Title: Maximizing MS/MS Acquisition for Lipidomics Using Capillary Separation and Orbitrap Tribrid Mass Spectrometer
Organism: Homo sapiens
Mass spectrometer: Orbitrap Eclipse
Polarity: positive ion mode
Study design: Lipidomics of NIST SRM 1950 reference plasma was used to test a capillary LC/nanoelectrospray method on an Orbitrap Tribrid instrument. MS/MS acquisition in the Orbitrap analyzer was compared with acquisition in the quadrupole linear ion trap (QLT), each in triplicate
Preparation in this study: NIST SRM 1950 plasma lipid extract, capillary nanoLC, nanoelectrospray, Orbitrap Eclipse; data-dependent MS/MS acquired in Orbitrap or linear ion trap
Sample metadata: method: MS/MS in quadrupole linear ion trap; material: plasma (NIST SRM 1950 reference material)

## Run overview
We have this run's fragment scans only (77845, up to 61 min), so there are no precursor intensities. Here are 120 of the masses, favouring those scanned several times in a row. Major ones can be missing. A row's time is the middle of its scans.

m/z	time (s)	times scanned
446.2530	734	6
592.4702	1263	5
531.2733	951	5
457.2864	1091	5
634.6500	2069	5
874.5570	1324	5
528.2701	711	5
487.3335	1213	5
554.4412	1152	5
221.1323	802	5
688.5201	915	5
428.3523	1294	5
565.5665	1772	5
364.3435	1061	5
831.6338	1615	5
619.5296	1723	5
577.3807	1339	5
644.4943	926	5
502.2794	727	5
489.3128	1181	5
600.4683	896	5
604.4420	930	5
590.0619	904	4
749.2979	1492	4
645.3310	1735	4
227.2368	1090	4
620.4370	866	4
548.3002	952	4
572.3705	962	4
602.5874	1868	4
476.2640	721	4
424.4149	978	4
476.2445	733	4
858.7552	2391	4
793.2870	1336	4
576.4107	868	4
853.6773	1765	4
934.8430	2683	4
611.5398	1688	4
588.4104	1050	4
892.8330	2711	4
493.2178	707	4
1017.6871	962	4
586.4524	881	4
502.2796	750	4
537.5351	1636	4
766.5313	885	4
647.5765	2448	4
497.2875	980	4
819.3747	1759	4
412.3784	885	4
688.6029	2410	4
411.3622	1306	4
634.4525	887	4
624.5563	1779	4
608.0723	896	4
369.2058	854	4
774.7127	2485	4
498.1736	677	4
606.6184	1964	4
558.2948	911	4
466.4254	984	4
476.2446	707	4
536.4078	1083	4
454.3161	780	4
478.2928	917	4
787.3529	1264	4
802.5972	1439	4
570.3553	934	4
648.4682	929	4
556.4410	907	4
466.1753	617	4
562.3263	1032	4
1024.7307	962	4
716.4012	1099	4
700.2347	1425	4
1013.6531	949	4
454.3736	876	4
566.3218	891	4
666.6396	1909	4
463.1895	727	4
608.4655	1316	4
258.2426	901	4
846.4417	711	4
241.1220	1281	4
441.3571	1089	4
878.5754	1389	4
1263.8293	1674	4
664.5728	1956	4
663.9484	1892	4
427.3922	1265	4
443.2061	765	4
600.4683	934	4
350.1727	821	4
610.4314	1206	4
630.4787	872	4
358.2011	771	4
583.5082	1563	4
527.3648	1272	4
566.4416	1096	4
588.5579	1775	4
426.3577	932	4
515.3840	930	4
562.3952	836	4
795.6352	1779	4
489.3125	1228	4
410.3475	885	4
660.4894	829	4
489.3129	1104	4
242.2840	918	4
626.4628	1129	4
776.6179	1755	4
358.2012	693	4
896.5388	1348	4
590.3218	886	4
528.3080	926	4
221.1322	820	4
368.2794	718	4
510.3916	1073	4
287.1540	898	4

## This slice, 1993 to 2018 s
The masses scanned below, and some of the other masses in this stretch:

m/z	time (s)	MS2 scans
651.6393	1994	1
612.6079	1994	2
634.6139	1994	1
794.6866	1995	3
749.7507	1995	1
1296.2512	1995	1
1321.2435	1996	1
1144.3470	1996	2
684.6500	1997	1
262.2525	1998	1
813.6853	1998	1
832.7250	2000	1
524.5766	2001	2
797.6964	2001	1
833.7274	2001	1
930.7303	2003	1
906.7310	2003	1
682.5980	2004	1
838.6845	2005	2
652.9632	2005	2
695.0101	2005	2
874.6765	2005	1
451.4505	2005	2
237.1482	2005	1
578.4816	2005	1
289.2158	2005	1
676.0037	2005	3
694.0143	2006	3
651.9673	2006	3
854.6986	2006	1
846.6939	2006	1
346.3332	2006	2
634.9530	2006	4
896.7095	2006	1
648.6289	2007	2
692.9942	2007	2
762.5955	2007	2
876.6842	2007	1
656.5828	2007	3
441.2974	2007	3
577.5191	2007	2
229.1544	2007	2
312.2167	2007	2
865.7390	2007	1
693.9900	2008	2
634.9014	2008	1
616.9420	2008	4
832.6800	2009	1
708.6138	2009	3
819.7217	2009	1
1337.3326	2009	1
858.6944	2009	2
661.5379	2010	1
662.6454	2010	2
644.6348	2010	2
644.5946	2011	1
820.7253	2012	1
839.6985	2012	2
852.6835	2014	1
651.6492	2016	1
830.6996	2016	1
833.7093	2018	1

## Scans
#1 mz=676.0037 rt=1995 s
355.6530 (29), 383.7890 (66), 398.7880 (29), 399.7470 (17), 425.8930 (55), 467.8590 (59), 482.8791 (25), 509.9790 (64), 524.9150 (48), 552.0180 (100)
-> Reads as inorganic or metal-containing ion. Confidence 0.65.

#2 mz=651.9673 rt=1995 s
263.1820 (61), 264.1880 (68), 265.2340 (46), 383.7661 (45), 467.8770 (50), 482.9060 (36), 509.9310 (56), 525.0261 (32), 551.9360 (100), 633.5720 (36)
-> Reads as inorganic or metal-containing ion. Confidence 0.65.

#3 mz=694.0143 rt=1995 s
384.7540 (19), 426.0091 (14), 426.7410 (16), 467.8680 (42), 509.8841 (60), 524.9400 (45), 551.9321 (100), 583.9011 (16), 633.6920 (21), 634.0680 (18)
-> Reads as inorganic or metal-containing ion. Confidence 0.65.

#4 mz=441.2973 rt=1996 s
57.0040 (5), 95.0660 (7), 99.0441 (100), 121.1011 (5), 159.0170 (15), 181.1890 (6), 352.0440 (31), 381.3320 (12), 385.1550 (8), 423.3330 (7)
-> Fragment formulas: 121.1011 C9H13+, 99.0441 C5H7O2+. Tentatively Maxacalcitol, C=C1C(=CC=C2CCCC3(C)C2CCC3C(C)OCCC(C)(C)O)CC(O)CC1O (C26H42O4, [M+Na]+). Confidence 0.62. Class: Steroids and steroid derivatives.
Candidates for C26H42O4 [M+Na]+, with the chance of each: 62% Maxacalcitol, C=C1C(=CC=C2CCCC3(C)C2CCC3C(C)OCCC(C)(C)O)CC(O)CC1O | 38% something else

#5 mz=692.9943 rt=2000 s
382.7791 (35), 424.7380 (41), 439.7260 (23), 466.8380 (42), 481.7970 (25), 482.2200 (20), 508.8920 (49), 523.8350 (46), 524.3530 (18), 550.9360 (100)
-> Reads as inorganic or metal-containing ion. Confidence 0.65.

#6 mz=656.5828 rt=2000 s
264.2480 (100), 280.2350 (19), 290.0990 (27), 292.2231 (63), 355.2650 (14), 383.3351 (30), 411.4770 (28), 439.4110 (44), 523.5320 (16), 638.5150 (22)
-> Tentative composition C39H78NO6+.

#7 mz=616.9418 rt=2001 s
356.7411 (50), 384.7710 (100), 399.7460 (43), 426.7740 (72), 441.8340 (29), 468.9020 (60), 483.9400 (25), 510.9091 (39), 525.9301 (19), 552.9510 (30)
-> Reads as inorganic or metal-containing ion. Confidence 0.65.

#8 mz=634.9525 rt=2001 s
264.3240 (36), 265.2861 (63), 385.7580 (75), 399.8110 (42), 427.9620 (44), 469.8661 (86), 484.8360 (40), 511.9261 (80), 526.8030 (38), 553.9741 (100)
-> Reads as inorganic or metal-containing ion. Confidence 0.65.

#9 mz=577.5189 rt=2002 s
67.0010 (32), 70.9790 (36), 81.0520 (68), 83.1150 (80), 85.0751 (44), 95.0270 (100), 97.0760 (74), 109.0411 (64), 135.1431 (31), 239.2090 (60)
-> Formula: undetermined. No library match.

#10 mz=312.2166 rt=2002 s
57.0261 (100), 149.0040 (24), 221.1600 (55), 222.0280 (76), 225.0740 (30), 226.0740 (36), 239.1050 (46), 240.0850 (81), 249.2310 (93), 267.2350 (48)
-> Tentative composition C17H30NO4+. A better scan would help confirm this. Some main peaks are unassigned, so the spectrum may be mixed.

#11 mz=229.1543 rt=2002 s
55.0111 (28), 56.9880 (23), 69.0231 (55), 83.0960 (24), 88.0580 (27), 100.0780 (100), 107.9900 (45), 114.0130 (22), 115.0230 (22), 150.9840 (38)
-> Tentative composition C11H21N2O3+. A better scan would help confirm this.

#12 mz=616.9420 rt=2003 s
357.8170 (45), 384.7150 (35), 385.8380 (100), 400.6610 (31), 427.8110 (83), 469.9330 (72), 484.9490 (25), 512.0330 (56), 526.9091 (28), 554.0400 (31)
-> Reads as inorganic or metal-containing ion. Confidence 0.65.

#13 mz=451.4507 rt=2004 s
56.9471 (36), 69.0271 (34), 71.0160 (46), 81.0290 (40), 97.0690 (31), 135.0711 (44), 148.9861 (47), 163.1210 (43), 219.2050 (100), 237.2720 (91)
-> Tentative composition C30H59O2+. Some main peaks are unassigned, so the spectrum may be mixed.

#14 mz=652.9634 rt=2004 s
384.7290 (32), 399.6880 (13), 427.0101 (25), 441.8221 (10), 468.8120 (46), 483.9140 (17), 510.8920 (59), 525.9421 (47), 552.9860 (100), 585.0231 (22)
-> Reads as inorganic or metal-containing ion. Confidence 0.65.

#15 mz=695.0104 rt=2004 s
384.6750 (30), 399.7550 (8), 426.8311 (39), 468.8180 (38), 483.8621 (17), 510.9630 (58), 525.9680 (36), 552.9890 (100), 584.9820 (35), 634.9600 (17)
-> Reads as inorganic or metal-containing ion. Confidence 0.65.

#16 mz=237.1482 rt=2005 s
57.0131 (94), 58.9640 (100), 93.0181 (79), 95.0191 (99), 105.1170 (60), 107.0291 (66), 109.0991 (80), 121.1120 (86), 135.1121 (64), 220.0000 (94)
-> Formula: undetermined. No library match.

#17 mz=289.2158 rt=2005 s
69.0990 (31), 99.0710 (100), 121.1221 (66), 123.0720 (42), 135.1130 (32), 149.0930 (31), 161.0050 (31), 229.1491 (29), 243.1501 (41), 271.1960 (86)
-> Formula: undetermined. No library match.

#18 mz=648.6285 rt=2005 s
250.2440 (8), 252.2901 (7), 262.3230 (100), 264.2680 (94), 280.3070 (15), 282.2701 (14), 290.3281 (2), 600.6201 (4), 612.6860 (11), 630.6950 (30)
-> Tentative composition C42H82NO3+. Some main peaks are unassigned, so the spectrum may be mixed.

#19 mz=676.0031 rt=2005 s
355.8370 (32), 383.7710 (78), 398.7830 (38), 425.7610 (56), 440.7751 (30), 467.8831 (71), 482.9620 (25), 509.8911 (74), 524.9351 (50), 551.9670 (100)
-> Reads as inorganic or metal-containing ion. Confidence 0.65.

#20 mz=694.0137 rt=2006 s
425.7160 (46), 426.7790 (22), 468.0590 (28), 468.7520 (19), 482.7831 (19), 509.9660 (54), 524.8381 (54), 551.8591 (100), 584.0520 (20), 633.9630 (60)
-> Reads as inorganic or metal-containing ion. Confidence 0.65.

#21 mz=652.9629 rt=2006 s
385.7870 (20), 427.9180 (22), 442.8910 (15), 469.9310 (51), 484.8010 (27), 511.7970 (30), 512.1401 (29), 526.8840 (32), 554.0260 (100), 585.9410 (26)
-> Reads as inorganic or metal-containing ion. Confidence 0.65.

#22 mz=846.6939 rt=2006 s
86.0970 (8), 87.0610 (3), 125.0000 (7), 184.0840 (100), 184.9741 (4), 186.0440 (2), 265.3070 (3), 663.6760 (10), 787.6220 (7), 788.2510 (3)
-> Tentative composition C48H97NO8P+. Some main peaks are unassigned, so the spectrum may be mixed.

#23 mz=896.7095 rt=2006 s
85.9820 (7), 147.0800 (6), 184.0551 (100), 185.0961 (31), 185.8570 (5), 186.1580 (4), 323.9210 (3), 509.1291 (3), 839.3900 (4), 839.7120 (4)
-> Tentative composition C52H99NO8P+. A better scan would help confirm this. Some main peaks are unassigned, so the spectrum may be mixed.

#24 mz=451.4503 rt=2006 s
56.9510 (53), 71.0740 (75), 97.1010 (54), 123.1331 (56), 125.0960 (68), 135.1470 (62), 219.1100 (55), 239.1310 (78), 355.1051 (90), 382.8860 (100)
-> Formula: undetermined. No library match.

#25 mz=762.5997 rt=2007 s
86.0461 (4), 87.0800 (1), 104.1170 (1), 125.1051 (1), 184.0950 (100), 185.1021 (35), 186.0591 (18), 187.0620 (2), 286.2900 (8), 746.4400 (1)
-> Tentative composition C42H85NO8P+. A better scan would help confirm this.

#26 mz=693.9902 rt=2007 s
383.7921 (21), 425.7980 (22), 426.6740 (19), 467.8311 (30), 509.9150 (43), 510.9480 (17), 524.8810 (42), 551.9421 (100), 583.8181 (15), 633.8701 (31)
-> Reads as inorganic or metal-containing ion. Confidence 0.65.

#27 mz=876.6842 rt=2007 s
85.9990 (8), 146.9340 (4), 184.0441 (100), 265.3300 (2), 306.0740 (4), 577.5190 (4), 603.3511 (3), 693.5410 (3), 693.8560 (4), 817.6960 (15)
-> Tentative composition C52H95NO7P+.

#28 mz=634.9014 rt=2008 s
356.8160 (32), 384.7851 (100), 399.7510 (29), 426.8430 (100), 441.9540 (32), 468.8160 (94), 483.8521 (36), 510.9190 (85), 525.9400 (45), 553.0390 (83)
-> Reads as inorganic or metal-containing ion. Confidence 0.65.

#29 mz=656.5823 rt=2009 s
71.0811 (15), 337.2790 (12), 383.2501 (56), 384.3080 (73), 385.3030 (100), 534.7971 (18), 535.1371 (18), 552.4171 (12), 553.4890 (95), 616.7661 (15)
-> Tentative composition C39H78NO6+. Some main peaks are unassigned, so the spectrum may be mixed.

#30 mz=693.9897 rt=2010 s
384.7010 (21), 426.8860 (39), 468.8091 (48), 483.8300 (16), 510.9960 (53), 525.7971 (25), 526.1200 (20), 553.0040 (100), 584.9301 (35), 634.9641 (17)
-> Reads as inorganic or metal-containing ion. Confidence 0.65.

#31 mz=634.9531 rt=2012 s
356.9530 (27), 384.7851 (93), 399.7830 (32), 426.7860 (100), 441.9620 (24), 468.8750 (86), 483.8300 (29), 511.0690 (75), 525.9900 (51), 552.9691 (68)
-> Reads as inorganic or metal-containing ion. Confidence 0.65.

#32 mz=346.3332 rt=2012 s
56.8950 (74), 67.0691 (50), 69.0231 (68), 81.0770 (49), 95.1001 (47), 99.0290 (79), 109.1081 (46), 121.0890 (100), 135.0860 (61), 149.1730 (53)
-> Formula: undetermined. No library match.

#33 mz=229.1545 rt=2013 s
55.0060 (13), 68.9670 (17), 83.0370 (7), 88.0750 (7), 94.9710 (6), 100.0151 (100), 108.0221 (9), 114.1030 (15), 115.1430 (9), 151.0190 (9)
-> Tentative composition C11H21N2O3+. A better scan would help confirm this. Confidence 0.79.

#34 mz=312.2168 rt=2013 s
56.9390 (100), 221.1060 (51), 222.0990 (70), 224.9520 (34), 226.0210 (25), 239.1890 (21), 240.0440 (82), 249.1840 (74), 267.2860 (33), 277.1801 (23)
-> Precursor loses H2O + NH3 to 277.1801. Peaks explained: 277.1801 C17H25O3+, 249.1840 C16H25O2+. Tentative composition C17H30NO4+. Some main peaks are unassigned, so the spectrum may be mixed.

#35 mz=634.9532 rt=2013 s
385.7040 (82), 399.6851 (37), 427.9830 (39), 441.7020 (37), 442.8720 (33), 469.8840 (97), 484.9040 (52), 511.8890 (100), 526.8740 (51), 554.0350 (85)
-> Reads as inorganic or metal-containing ion. Confidence 0.65.

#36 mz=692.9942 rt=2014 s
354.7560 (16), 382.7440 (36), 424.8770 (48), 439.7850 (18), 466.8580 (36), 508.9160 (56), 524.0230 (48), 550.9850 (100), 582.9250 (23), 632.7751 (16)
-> Reads as inorganic or metal-containing ion. Confidence 0.65.

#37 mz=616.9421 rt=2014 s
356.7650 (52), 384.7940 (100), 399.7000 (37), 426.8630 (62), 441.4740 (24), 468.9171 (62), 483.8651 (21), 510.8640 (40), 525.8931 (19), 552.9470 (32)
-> Reads as inorganic or metal-containing ion. Confidence 0.65.

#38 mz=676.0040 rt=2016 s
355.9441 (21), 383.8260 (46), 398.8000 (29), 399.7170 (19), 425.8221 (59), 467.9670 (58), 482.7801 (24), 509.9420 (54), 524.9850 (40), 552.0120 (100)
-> Reads as inorganic or metal-containing ion. Confidence 0.65.

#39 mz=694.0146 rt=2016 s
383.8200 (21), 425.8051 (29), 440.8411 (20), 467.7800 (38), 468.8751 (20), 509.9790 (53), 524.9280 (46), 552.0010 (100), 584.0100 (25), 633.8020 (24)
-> Reads as inorganic or metal-containing ion. Confidence 0.65.

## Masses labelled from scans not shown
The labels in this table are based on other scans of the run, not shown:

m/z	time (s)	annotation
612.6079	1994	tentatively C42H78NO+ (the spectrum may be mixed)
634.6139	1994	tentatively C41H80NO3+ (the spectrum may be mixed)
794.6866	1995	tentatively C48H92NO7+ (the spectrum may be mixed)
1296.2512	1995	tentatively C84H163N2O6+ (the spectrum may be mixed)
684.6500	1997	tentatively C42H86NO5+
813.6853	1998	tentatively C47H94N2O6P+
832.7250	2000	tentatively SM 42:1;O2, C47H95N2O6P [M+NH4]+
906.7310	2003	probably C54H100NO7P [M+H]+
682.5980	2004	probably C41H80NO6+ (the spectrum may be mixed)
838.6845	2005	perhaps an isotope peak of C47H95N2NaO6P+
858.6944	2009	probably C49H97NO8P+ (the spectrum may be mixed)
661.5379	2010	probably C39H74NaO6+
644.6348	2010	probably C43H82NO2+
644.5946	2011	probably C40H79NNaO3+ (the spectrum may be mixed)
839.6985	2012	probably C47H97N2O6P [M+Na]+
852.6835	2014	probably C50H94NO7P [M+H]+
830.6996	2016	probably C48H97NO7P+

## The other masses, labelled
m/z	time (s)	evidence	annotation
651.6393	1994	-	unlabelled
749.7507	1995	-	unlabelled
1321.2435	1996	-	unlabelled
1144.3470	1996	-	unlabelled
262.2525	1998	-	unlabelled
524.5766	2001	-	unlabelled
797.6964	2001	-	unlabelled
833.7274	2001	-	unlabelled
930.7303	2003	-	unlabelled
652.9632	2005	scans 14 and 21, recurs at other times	probably an inorganic or metal-containing ion (perhaps background, or a peak's tail)
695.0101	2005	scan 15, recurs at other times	probably an inorganic or metal-containing ion (perhaps background, or a peak's tail)
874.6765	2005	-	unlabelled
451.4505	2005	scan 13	tentatively C30H59O2+ (the spectrum may be mixed)
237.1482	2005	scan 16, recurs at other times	unlabelled (perhaps background, or a peak's tail)
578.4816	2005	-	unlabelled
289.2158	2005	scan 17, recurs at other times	unlabelled (perhaps background, or a peak's tail)
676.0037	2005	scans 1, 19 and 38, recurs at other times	probably an inorganic or metal-containing ion (perhaps background, or a peak's tail)
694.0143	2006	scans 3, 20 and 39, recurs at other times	probably an inorganic or metal-containing ion (perhaps background, or a peak's tail)
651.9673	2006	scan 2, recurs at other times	probably an inorganic or metal-containing ion (perhaps background, or a peak's tail)
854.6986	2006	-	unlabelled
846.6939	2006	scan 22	tentatively C48H97NO8P+ (the spectrum may be mixed)
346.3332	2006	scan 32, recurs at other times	unlabelled (perhaps background, or a peak's tail)
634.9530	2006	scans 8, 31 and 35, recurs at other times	probably an inorganic or metal-containing ion (perhaps background, or a peak's tail)
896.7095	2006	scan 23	tentatively C52H99NO8P+ (the spectrum may be mixed)
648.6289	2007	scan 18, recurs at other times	tentatively C42H82NO3+ (the spectrum may be mixed) (perhaps background, or a peak's tail)
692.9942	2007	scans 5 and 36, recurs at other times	probably an inorganic or metal-containing ion (perhaps background, or a peak's tail)
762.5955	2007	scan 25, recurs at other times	tentatively C42H85NO8P+ (perhaps background, or a peak's tail)
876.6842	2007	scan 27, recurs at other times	tentatively C52H95NO7P+ (perhaps background, or a peak's tail)
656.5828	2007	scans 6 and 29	tentatively C39H78NO6+
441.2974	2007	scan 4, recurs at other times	tentatively Maxacalcitol, C26H42O4 [M+Na]+ (perhaps background, or a peak's tail)
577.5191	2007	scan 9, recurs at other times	unlabelled (perhaps background, or a peak's tail)
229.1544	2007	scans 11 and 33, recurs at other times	tentatively C11H21N2O3+ (perhaps background, or a peak's tail)
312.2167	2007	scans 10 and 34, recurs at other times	tentatively C17H30NO4+ (the spectrum may be mixed) (perhaps background, or a peak's tail)
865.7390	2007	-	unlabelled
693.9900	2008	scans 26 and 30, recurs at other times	probably an inorganic or metal-containing ion (perhaps background, or a peak's tail)
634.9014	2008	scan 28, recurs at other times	probably an inorganic or metal-containing ion (perhaps background, or a peak's tail)
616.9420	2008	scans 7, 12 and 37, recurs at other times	probably an inorganic or metal-containing ion (perhaps background, or a peak's tail)
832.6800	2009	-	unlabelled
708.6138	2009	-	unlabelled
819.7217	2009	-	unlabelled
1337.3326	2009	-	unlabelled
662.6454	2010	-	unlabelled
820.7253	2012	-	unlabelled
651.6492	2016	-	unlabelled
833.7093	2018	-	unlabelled